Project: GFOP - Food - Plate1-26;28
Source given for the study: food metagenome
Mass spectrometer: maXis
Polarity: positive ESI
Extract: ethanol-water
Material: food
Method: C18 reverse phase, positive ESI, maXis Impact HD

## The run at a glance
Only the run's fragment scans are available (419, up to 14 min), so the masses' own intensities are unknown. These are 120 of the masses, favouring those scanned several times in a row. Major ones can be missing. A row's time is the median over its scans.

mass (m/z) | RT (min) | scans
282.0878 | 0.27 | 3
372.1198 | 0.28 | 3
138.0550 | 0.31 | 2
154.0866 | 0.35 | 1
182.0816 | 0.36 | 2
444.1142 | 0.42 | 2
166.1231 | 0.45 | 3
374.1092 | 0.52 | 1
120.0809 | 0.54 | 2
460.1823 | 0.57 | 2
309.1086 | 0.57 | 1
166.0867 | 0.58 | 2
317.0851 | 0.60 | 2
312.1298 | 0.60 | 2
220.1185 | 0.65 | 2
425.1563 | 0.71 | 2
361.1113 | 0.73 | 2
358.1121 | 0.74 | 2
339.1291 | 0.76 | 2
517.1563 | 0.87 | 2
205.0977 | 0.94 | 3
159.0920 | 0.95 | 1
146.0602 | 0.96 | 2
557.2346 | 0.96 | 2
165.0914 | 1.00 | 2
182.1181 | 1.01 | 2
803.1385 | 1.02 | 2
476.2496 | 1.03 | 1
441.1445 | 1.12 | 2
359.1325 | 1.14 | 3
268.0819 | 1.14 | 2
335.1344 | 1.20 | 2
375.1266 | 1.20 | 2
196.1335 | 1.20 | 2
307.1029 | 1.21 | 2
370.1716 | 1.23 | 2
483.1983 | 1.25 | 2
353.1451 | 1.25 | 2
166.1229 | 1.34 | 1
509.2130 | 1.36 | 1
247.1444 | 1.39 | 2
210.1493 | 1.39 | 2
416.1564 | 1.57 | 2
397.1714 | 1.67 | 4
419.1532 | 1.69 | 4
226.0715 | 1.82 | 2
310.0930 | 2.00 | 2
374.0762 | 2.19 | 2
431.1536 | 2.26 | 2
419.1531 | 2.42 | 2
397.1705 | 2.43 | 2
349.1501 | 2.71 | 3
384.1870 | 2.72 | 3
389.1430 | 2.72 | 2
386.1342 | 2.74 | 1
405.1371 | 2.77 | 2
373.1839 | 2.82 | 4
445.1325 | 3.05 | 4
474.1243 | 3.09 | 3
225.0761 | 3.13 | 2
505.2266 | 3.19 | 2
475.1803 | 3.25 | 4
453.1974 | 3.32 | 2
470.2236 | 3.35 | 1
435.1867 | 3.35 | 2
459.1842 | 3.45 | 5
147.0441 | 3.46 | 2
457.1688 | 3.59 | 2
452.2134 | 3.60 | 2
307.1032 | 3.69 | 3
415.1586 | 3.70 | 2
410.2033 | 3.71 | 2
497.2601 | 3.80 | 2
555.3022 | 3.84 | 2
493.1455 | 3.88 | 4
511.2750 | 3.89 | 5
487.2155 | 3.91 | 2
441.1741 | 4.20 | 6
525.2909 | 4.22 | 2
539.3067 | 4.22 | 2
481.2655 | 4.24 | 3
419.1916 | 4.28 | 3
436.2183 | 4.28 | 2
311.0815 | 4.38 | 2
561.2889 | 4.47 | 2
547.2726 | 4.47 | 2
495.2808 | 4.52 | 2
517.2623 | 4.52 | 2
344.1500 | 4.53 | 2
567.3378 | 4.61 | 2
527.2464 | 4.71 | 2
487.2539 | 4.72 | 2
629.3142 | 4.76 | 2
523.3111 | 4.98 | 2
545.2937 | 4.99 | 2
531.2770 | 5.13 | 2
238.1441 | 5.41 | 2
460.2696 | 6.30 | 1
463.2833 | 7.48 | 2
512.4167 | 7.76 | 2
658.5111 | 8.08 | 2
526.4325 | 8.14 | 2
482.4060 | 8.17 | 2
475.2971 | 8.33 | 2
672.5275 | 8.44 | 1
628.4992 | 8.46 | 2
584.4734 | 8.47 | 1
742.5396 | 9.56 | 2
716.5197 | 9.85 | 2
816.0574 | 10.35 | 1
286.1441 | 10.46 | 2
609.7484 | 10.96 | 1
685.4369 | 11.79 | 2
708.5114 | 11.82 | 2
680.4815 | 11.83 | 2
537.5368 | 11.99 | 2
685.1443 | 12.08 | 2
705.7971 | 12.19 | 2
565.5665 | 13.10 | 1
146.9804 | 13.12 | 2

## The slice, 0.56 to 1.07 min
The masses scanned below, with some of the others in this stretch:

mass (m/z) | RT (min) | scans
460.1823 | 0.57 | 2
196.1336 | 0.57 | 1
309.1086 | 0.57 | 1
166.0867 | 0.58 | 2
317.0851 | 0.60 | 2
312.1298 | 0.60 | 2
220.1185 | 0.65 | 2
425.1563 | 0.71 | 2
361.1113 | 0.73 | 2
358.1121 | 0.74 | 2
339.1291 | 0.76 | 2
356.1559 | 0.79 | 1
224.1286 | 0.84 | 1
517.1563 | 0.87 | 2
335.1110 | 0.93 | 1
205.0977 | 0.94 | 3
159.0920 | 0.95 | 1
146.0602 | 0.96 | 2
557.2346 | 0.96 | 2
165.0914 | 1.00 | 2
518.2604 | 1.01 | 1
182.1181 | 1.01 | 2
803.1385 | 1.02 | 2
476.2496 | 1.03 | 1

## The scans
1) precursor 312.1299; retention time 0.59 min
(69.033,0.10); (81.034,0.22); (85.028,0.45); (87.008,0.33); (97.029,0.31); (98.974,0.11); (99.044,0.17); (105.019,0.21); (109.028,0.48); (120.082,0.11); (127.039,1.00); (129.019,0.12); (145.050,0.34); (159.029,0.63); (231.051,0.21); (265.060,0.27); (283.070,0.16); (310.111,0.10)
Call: Ion C11H22NO9+, likely [M+NH4]+ of C11H18O9; structure open. Estimated probability 0.98.
Peaks: 69.033: C4H5O+ | 81.034: C5H5O+ | 85.028: C4H5O2+ | 87.008: C3H3O3+ | 97.029: C5H5O2+ | 99.044: C5H7O2+ | 105.019: C3H5O4+ | 109.028: C6H5O2+ | 127.039: C6H7O3+ | 129.019: C5H5O4+ | 145.050: C6H9O4+ loss of C5H13NO5 | 159.029: C6H7O5+ | 231.051: C9H11O7+
Chance of each structure for C11H18O9 [M+NH4]+: CCOC1OC(COC(=O)CC(=O)O)C(O)C(O)C1O (in silico): 19% | something else: 81%

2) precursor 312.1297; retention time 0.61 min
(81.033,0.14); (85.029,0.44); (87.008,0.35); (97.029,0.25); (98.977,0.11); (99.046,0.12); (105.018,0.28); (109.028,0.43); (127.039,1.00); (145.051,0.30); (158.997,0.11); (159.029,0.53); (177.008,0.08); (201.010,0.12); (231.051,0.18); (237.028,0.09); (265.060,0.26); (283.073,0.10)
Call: Ion C11H22NO9+, likely [M+NH4]+ of C11H18O9; structure open. Estimated probability 0.98.
Peaks: 81.033: C5H5O+ | 85.029: C4H5O2+ | 87.008: C3H3O3+ | 97.029: C5H5O2+ | 105.018: C3H5O4+ | 109.028: C6H5O2+ | 127.039: C6H7O3+ | 159.029: C6H7O5+
Chance of each structure for C11H18O9 [M+NH4]+: CCOC1OC(COC(=O)CC(=O)O)C(O)C(O)C1O (in silico): 19% | something else: 81%

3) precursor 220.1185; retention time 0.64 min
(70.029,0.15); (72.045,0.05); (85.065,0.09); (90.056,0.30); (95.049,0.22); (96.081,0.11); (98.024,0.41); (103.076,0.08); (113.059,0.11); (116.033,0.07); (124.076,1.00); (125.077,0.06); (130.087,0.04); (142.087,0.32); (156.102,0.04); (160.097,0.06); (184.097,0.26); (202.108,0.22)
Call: Formula C9H17NO5, ion [M+H]+. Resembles pantothenic acid (CC(C)(CO)C(O)C(=O)NCCC(=O)O) but not peak for peak; possibly an isomer. (Organic oxygen compounds > Organooxygen compounds).
Peaks: 70.029: C3H4NO+ loss of C6H14O4 | 72.045: C3H6NO+ loss of C6H12O4 | 85.065: C5H9O+ loss of C4H9NO4 | 90.056: C3H8NO2+ loss of C6H10O3 | 95.049: C6H7O+ | 96.081: C6H10N+ loss of C3H8O5 | 98.024: C4H4NO2+ | 103.076: C5H11O2+ loss of C4H7NO3 | 113.059: C6H9O2+ loss of C3H9NO3 | 124.076: C7H10NO+ | 142.087: C7H12NO2+ loss of C2H6O3 | 156.102: C8H14NO2+ loss of CH2O2 + H2O | 160.097: C7H14NO3+ loss of C2H4O2 | 184.097: C9H14NO3+ loss of 2 H2O | 202.108: C9H16NO4+ loss of H2O

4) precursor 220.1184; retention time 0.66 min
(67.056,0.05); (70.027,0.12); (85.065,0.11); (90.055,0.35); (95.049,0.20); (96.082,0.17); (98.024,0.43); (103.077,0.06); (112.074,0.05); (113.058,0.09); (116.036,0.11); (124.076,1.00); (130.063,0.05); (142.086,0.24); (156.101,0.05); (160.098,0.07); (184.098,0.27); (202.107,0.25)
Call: C9H17NO5, [M+H]+: pantothenic acid or an isomer (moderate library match). CC(C)(CO)C(O)C(=O)NCCC(=O)O. Compound class: Organic oxygen compounds / Organooxygen compounds.
Peaks: 85.065: C5H9O+ loss of C4H9NO4 | 90.055: C3H8NO2+ loss of C6H10O3 | 95.049: C6H7O+ | 96.082: C6H10N+ loss of C3H8O5 | 98.024: C4H4NO2+ | 124.076: C7H10NO+ | 142.086: C7H12NO2+ loss of C2H6O3 | 160.098: C7H14NO3+ loss of C2H4O2 | 184.098: C9H14NO3+ loss of 2 H2O | 202.107: C9H16NO4+ loss of H2O

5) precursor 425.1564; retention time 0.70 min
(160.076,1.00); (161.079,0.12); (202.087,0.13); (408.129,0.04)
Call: Ion C19H25N2O9+, likely [M+H]+ of C19H24N2O9; structure open. Estimated probability 0.96.
Peaks: 160.076: C10H10NO+ | 202.087: C12H12NO2+

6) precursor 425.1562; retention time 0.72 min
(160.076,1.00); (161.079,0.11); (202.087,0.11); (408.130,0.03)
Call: Ion C19H25N2O9+, likely [M+H]+ of C19H24N2O9; structure open. Estimated probability 0.96.
Peaks: 160.076: C10H10NO+ | 202.087: C12H12NO2+

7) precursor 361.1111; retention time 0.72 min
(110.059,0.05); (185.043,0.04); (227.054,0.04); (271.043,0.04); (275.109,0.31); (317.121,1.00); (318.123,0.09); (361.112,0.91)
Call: Ion C13H22NaO10+, likely [M+Na]+ of C13H22O10; structure open. Estimated probability 0.96.
Peaks: 227.054: C8H12NaO6+ loss of C5H10O4 | 317.121: C12H22NaO8+ loss of CO2 | 361.112: C13H22NaO10+ (precursor)

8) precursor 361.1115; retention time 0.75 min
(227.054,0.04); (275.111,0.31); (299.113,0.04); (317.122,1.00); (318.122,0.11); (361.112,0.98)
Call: Ion C13H22NaO10+, likely [M+Na]+ of C13H22O10; structure open. Estimated probability 0.96.
Peaks: 275.111: C10H20NaO7+ loss of C3H2O3 | 317.122: C12H22NaO8+ loss of CO2 | 361.112: C13H22NaO10+ (precursor)

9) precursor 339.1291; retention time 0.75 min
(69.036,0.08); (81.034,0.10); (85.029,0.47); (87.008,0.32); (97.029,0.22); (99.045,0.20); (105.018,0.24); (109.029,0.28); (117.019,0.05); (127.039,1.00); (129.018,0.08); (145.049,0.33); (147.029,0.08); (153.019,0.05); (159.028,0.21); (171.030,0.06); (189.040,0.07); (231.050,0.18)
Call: Appears at about the same time as scan 7, and the two masses fit one molecule, C13H22O10, as [M+Na]+ there and [M+H]+ here. That would make the ion C13H23O10+.
Peaks: 81.034: C5H5O+ | 85.029: C4H5O2+ | 87.008: C3H3O3+ | 97.029: C5H5O2+ | 99.045: C5H7O2+ | 105.018: C3H5O4+ | 109.029: C6H5O2+ | 117.019: C4H5O4+ | 127.039: C6H7O3+ | 129.018: C5H5O4+ | 145.049: C6H9O4+ loss of C7H14O6 | 147.029: C5H7O5+ loss of C8H16O5 | 153.019: C7H5O4+ | 159.028: C6H7O5+ loss of C7H16O5 | 189.040: C7H9O6+ loss of C6H14O4

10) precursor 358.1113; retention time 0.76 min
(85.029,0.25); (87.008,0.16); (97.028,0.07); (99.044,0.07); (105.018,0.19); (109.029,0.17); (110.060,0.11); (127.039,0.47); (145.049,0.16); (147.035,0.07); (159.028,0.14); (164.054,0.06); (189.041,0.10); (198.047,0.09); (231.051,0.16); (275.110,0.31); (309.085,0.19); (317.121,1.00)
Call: Small ions: 145.049 C6H9O4+, 127.039 C6H7O3+, 110.060 C6H8NO+, 105.018 C3H5O4+, 99.044 C5H7O2+, 97.028 C5H5O2+, 87.008 C3H3O3+.

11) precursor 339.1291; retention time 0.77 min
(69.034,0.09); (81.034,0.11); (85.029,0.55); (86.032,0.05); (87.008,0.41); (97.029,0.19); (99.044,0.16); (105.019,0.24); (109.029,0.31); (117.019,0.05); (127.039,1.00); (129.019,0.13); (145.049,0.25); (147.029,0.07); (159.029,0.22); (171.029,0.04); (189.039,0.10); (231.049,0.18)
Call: Comes out with scan 7, and the two masses fit one molecule, C13H22O10, as [M+Na]+ there and [M+H]+ here. So this ion is probably C13H23O10+.
Peaks: 69.034: C4H5O+ | 81.034: C5H5O+ | 85.029: C4H5O2+ | 87.008: C3H3O3+ | 97.029: C5H5O2+ | 99.044: C5H7O2+ | 105.019: C3H5O4+ | 109.029: C6H5O2+ | 117.019: C4H5O4+ | 127.039: C6H7O3+ | 129.019: C5H5O4+ | 145.049: C6H9O4+ loss of C7H14O6 | 147.029: C5H7O5+ loss of C8H16O5 | 159.029: C6H7O5+ loss of C7H16O5 | 171.029: C7H7O5+ | 189.039: C7H9O6+ loss of C6H14O4

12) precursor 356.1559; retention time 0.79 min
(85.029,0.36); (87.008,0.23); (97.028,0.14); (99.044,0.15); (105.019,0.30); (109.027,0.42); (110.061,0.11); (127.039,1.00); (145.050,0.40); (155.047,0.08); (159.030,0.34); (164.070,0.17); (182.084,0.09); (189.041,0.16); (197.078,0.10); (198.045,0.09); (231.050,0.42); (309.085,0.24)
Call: Appears at about the same time as scan 7, and the two masses fit one molecule, C13H22O10, as [M+Na]+ there and [M+NH4]+ here. The ion is then C13H26NO10+.
Peaks: 85.029: C4H5O2+ | 87.008: C3H3O3+ | 97.028: C5H5O2+ | 99.044: C5H7O2+ | 105.019: C3H5O4+ | 127.039: C6H7O3+ | 145.050: C6H9O4+ | 164.070: C9H10NO2+

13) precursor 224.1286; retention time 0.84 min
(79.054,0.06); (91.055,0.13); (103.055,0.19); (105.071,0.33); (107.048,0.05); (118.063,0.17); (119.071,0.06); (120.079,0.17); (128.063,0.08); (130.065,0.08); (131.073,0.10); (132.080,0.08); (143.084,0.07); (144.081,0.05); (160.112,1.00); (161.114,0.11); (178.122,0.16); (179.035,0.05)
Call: Composition C12H18NO3+; not identified further. Estimated probability 1.00. Likely class: Carboxylic acids and derivatives.
Peaks: 79.054: C6H7+ loss of C6H11NO3 | 103.055: C8H7+ loss of C4H11NO3 | 105.071: C8H9+ loss of C4H9NO3 | 119.071: C5H11O3+ loss of C7H7N | 130.065: C9H8N+ | 132.080: C9H10N+ loss of C3H8O3 | 144.081: C10H10N+ | 160.112: C11H14N+ loss of CH2O2 + H2O | 178.122: C11H16NO+ loss of CH2O2

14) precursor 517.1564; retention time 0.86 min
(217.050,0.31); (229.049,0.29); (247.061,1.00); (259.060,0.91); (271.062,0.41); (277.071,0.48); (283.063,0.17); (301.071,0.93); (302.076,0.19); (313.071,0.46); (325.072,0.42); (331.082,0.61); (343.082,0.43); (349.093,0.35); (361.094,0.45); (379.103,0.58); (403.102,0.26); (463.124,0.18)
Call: Ion C22H29O14+, likely [M+H]+ of C22H28O14; structure open.

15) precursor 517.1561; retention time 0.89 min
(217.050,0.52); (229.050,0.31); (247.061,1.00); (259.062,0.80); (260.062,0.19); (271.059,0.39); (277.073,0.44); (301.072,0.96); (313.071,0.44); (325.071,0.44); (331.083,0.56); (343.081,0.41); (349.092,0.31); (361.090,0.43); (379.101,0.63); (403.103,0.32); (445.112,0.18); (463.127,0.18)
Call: Ion C22H29O14+, likely [M+H]+ of C22H28O14; structure open.

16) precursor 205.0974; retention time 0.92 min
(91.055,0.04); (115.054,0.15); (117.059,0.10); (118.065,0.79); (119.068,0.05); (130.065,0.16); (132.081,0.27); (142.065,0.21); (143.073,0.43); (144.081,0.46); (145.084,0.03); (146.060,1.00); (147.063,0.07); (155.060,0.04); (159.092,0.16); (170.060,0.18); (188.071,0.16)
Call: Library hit: Tryptophan; C11H12N2O2; [M+H]+; NC(Cc1c[nH]c2ccccc12)C(=O)O. Belongs to Indoles and derivatives.
Peaks: 91.055: C7H7+ loss of C4H6N2O2 | 115.054: C9H7+ loss of C2H6N2O2 | 118.065: C8H8N+ (*c1c[nH]c2ccccc12) | 130.065: C9H8N+ indolylmethyl (quinolinium) | 132.081: C9H10N+ (*Cc1c[nH]c2ccccc12) | 142.065: C10H8N+ loss of CH5NO2 | 143.073: C10H9N+• | 144.081: C10H10N+ loss of CH3NO2 | 146.060: C9H8NO+ loss of C2H5NO | 159.092: C10H11N2+ tryptophan immonium | 170.060: C11H8NO+ loss of H2O + NH3 | 188.071: C11H10NO2+ loss of NH3

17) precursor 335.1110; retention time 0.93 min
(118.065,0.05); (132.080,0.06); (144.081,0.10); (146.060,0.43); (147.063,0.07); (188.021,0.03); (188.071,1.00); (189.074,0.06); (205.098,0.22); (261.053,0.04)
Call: Small ions: 144.081 C10H10N+.

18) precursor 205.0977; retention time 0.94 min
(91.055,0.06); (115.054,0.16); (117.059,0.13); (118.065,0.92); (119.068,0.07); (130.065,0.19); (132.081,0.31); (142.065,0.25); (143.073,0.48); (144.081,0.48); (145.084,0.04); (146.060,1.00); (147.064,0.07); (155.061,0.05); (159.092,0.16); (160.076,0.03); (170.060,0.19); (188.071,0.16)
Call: Putatively Tryptophan (C11H12N2O2, [M+H]+): c12ccccc1c(CC(N)C(=O)O)c[nH]2. Class: Organoheterocyclic compounds > Indoles and derivatives.
Peaks: 91.055: C7H7+ loss of C4H6N2O2 | 115.054: C9H7+ loss of C2H6N2O2 | 118.065: C8H8N+ (*c1c[nH]c2ccccc12) | 130.065: C9H8N+ indolylmethyl (quinolinium) | 132.081: C9H10N+ (*Cc1c[nH]c2ccccc12) | 142.065: C10H8N+ loss of CH5NO2 | 143.073: C10H9N+• | 144.081: C10H10N+ loss of CH3NO2 | 146.060: C9H8NO+ loss of C2H5NO | 159.092: C10H11N2+ tryptophan immonium | 170.060: C11H8NO+ loss of H2O + NH3 | 188.071: C11H10NO2+ loss of NH3

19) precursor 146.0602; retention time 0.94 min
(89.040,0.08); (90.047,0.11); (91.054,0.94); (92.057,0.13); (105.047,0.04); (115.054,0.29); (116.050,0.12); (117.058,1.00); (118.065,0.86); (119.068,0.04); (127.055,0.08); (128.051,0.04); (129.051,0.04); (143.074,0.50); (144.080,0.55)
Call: Composition C9H8NO+; not identified further. Estimated probability 1.00. Likely class: Indoles and derivatives. May be an in-source fragment.
Peaks: 90.047: C7H6+• | 91.054: C7H7+ loss of C2HNO | 116.050: C8H6N+ loss of CH2O | 117.058: C8H7N+• | 118.065: C8H8N+ loss of CO

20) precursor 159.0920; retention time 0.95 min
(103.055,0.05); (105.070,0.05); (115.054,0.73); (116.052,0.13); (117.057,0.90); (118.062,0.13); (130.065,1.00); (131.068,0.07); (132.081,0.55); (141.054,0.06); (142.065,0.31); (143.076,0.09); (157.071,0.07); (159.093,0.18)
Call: Ion C10H11N2+, likely [M+H]+ of C10H10N2; structure open. Estimated probability 0.94. Likely class: Indoles and derivatives.
Peaks: 103.055: C8H7+ loss of C2H4N2 | 105.070: C8H9+ loss of C2H2N2 | 115.054: C9H7+ loss of CH4N2 | 117.057: C8H7N+• | 130.065: C9H8N+ loss of CH3N | 132.081: C9H10N+ loss of HCN | 142.065: C10H8N+ loss of NH3 | 159.093: C10H11N2+ (precursor)
Chance of each structure for C10H10N2 [M+H]+: 1,2,3,4-tetrahydropyrrolo[2,3-b]indole, c1ccc2c3c([nH]c2c1)NCC3: 39% | 3-(aziridin-2-yl)-1H-indole, c1ccc2c(C3CN3)c[nH]c2c1: 10% | 2-(1H-indol-3-yl)ethanimine, N=CCc1c[nH]c2ccccc12: 6% | something else: 45%

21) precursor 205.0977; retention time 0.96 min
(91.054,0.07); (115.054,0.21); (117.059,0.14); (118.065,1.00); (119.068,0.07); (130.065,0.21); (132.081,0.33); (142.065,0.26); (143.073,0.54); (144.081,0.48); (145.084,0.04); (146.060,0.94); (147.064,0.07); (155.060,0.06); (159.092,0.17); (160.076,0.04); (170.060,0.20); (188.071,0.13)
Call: Level 2: Tryptophan | C11H12N2O2 | [M+H]+ | NC(Cc1c[nH]c2ccccc12)C(=O)O. Belongs to Indoles and derivatives.
Peaks: 91.054: C7H7+ loss of C4H6N2O2 | 115.054: C9H7+ loss of C2H6N2O2 | 118.065: C8H8N+ (*c1c[nH]c2ccccc12) | 130.065: C9H8N+ indolylmethyl (quinolinium) | 132.081: C9H10N+ (*Cc1c[nH]c2ccccc12) | 142.065: C10H8N+ loss of CH5NO2 | 143.073: C10H9N+• | 144.081: C10H10N+ loss of CH3NO2 | 146.060: C9H8NO+ loss of C2H5NO | 159.092: C10H11N2+ tryptophan immonium | 170.060: C11H8NO+ loss of H2O + NH3 | 188.071: C11H10NO2+ loss of NH3

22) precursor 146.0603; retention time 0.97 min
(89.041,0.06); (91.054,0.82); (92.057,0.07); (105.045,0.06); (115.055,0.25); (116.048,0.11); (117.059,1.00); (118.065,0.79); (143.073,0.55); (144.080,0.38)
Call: Composition C9H8NO+; not identified further. May be an in-source fragment.

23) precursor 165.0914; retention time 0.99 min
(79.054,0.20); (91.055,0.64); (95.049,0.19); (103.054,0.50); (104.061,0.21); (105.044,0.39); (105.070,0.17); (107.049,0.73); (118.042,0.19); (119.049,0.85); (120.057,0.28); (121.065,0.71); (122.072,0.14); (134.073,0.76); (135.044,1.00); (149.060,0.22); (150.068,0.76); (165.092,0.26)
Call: Composition C10H13O2+; not identified further. Estimated probability 1.00.
Peaks: 79.054: C6H7+ loss of C4H6O2 | 91.055: C7H7+ loss of C3H6O2 | 95.049: C6H7O+ loss of C4H6O | 103.054: C8H7+ loss of C2H6O2 | 104.061: C8H8+• | 105.070: C8H9+ loss of C2H4O2 | 107.049: C7H7O+ loss of C3H6O | 118.042: C8H6O+• | 119.049: C8H7O+ loss of C2H6O | 120.057: C8H8O+• | 121.065: C8H9O+ loss of C2H4O | 122.072: C8H10O+• | 134.073: C9H10O+• | 135.044: C8H7O2+ loss of C2H6 | 149.060: C9H9O2+ loss of CH4 | 150.068: C9H10O2+• | 165.092: C10H13O2+ (precursor)

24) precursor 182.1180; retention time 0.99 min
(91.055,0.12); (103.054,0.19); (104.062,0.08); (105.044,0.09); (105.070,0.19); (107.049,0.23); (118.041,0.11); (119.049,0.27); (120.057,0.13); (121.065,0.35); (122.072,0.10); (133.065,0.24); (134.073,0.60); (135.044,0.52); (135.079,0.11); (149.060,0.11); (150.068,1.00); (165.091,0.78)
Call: Composition C10H16NO2+; not identified further. Estimated probability 1.00. Likely class: Benzene and substituted derivatives.
Peaks: 91.055: C7H7+ loss of C3H9NO2 | 103.054: C8H7+ | 105.070: C8H9+ loss of C2H7NO2 | 107.049: C7H7O+ loss of C3H9NO | 118.041: C8H6O+• | 119.049: C8H7O+ | 120.057: C8H8O+• | 121.065: C8H9O+ loss of C2H7NO | 133.065: C9H9O+ | 134.073: C9H10O+• | 150.068: C9H10O2+• | 165.091: C10H13O2+ loss of NH3

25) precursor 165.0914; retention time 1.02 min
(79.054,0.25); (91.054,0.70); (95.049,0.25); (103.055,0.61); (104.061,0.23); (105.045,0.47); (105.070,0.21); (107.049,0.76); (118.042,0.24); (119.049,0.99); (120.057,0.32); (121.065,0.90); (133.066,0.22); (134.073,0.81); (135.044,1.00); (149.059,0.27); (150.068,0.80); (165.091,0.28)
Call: Ion C10H13O2+, likely [M+H]+ of C10H12O2; structure open. Estimated probability 0.76.
Peaks: 79.054: C6H7+ loss of C4H6O2 | 91.054: C7H7+ loss of C3H6O2 | 95.049: C6H7O+ loss of C4H6O | 103.055: C8H7+ loss of C2H6O2 | 104.061: C8H8+• | 105.070: C8H9+ loss of C2H4O2 | 107.049: C7H7O+ loss of C3H6O | 118.042: C8H6O+• | 119.049: C8H7O+ loss of C2H6O | 120.057: C8H8O+• | 121.065: C8H9O+ loss of C2H4O | 133.066: C9H9O+ loss of CH4O | 134.073: C9H10O+• | 135.044: C8H7O2+ loss of C2H6 | 149.059: C9H9O2+ loss of CH4 | 150.068: C9H10O2+• | 165.091: C10H13O2+ (precursor)
Chance of each structure for C10H12O2 [M+H]+: 3,4-Dimethoxystyrene, C=Cc1ccc(OC)c(OC)c1: 40% | 2,3-dimethoxy-5,6-dimethylidenecyclohexa-1,3-diene, C=c1cc(OC)c(OC)cc1=C: 7% | something else: 53%

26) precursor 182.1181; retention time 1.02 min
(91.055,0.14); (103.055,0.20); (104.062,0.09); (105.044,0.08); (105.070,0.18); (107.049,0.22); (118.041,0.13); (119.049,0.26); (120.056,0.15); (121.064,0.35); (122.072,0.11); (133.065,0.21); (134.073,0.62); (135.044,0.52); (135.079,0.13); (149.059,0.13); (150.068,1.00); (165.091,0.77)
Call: Elutes with scan 25, and together they fit one molecule, C10H12O2, as [M+H]+ there and [M+NH4]+ here. So this ion is probably C10H16NO2+.
Peaks: 91.055: C7H7+ loss of C3H9NO2 | 103.055: C8H7+ | 105.070: C8H9+ loss of C2H7NO2 | 107.049: C7H7O+ loss of C3H9NO | 118.041: C8H6O+• | 119.049: C8H7O+ | 121.064: C8H9O+ loss of C2H7NO | 122.072: C8H10O+• | 133.065: C9H9O+ | 134.073: C9H10O+• | 150.068: C9H10O2+• | 165.091: C10H13O2+ loss of NH3

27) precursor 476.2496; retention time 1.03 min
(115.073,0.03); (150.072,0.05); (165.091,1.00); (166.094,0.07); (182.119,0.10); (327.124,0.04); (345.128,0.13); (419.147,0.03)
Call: Ion formula probably C22H38NO10+. Estimated probability 0.65.
Peaks: 165.091: C10H13O2+ | 182.119: C10H16NO2+

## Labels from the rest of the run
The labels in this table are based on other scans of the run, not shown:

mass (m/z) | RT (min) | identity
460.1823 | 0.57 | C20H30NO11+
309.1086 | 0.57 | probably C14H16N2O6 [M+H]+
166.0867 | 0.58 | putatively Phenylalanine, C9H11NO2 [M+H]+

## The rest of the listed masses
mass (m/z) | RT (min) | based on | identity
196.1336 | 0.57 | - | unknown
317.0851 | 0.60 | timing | probably [M+Na]+ of the molecule that gives 312.1298 (C11H18O9)
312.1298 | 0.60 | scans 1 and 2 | probably C11H18O9 [M+NH4]+
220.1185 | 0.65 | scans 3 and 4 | tentatively pantothenic acid or an isomer, C9H17NO5 [M+H]+
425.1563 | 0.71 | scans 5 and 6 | probably C19H24N2O9 [M+H]+
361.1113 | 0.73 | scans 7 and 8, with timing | probably [M+Na]+ of the molecule that gives 339.1291 (C13H22O10)
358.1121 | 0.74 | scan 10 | unknown
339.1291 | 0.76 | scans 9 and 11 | probably C13H22O10 [M+H]+
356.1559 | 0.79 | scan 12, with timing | probably [M+NH4]+ of the molecule that gives 339.1291 (C13H22O10)
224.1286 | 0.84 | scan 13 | C12H18NO3+
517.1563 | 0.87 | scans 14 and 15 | probably C22H28O14 [M+H]+
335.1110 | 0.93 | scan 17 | unknown
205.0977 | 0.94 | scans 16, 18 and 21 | putatively Tryptophan, C11H12N2O2 [M+H]+
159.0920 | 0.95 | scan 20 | probably C10H10N2 [M+H]+
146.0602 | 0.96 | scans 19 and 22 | C9H8NO+
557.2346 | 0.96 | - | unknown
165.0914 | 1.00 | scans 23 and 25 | probably C10H12O2 [M+H]+
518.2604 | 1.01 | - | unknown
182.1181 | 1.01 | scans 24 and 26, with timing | probably [M+NH4]+ of the molecule that gives 165.0914 (C10H12O2)
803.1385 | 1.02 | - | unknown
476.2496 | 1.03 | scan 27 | tentatively C22H38NO10+

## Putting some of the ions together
- At 0.60 min, 2 masses probably come from one molecule, C11H18O9: 312.1298 [M+NH4]+ and 317.0851 [M+Na]+.
- At 0.76 min, 3 masses probably come from one molecule, C13H22O10: 339.1291 [M+H]+, 361.1113 [M+Na]+ and 356.1559 [M+NH4]+.
- At 1.00 min, 2 masses probably come from one molecule, C10H12O2: 165.0914 [M+H]+ and 182.1181 [M+NH4]+.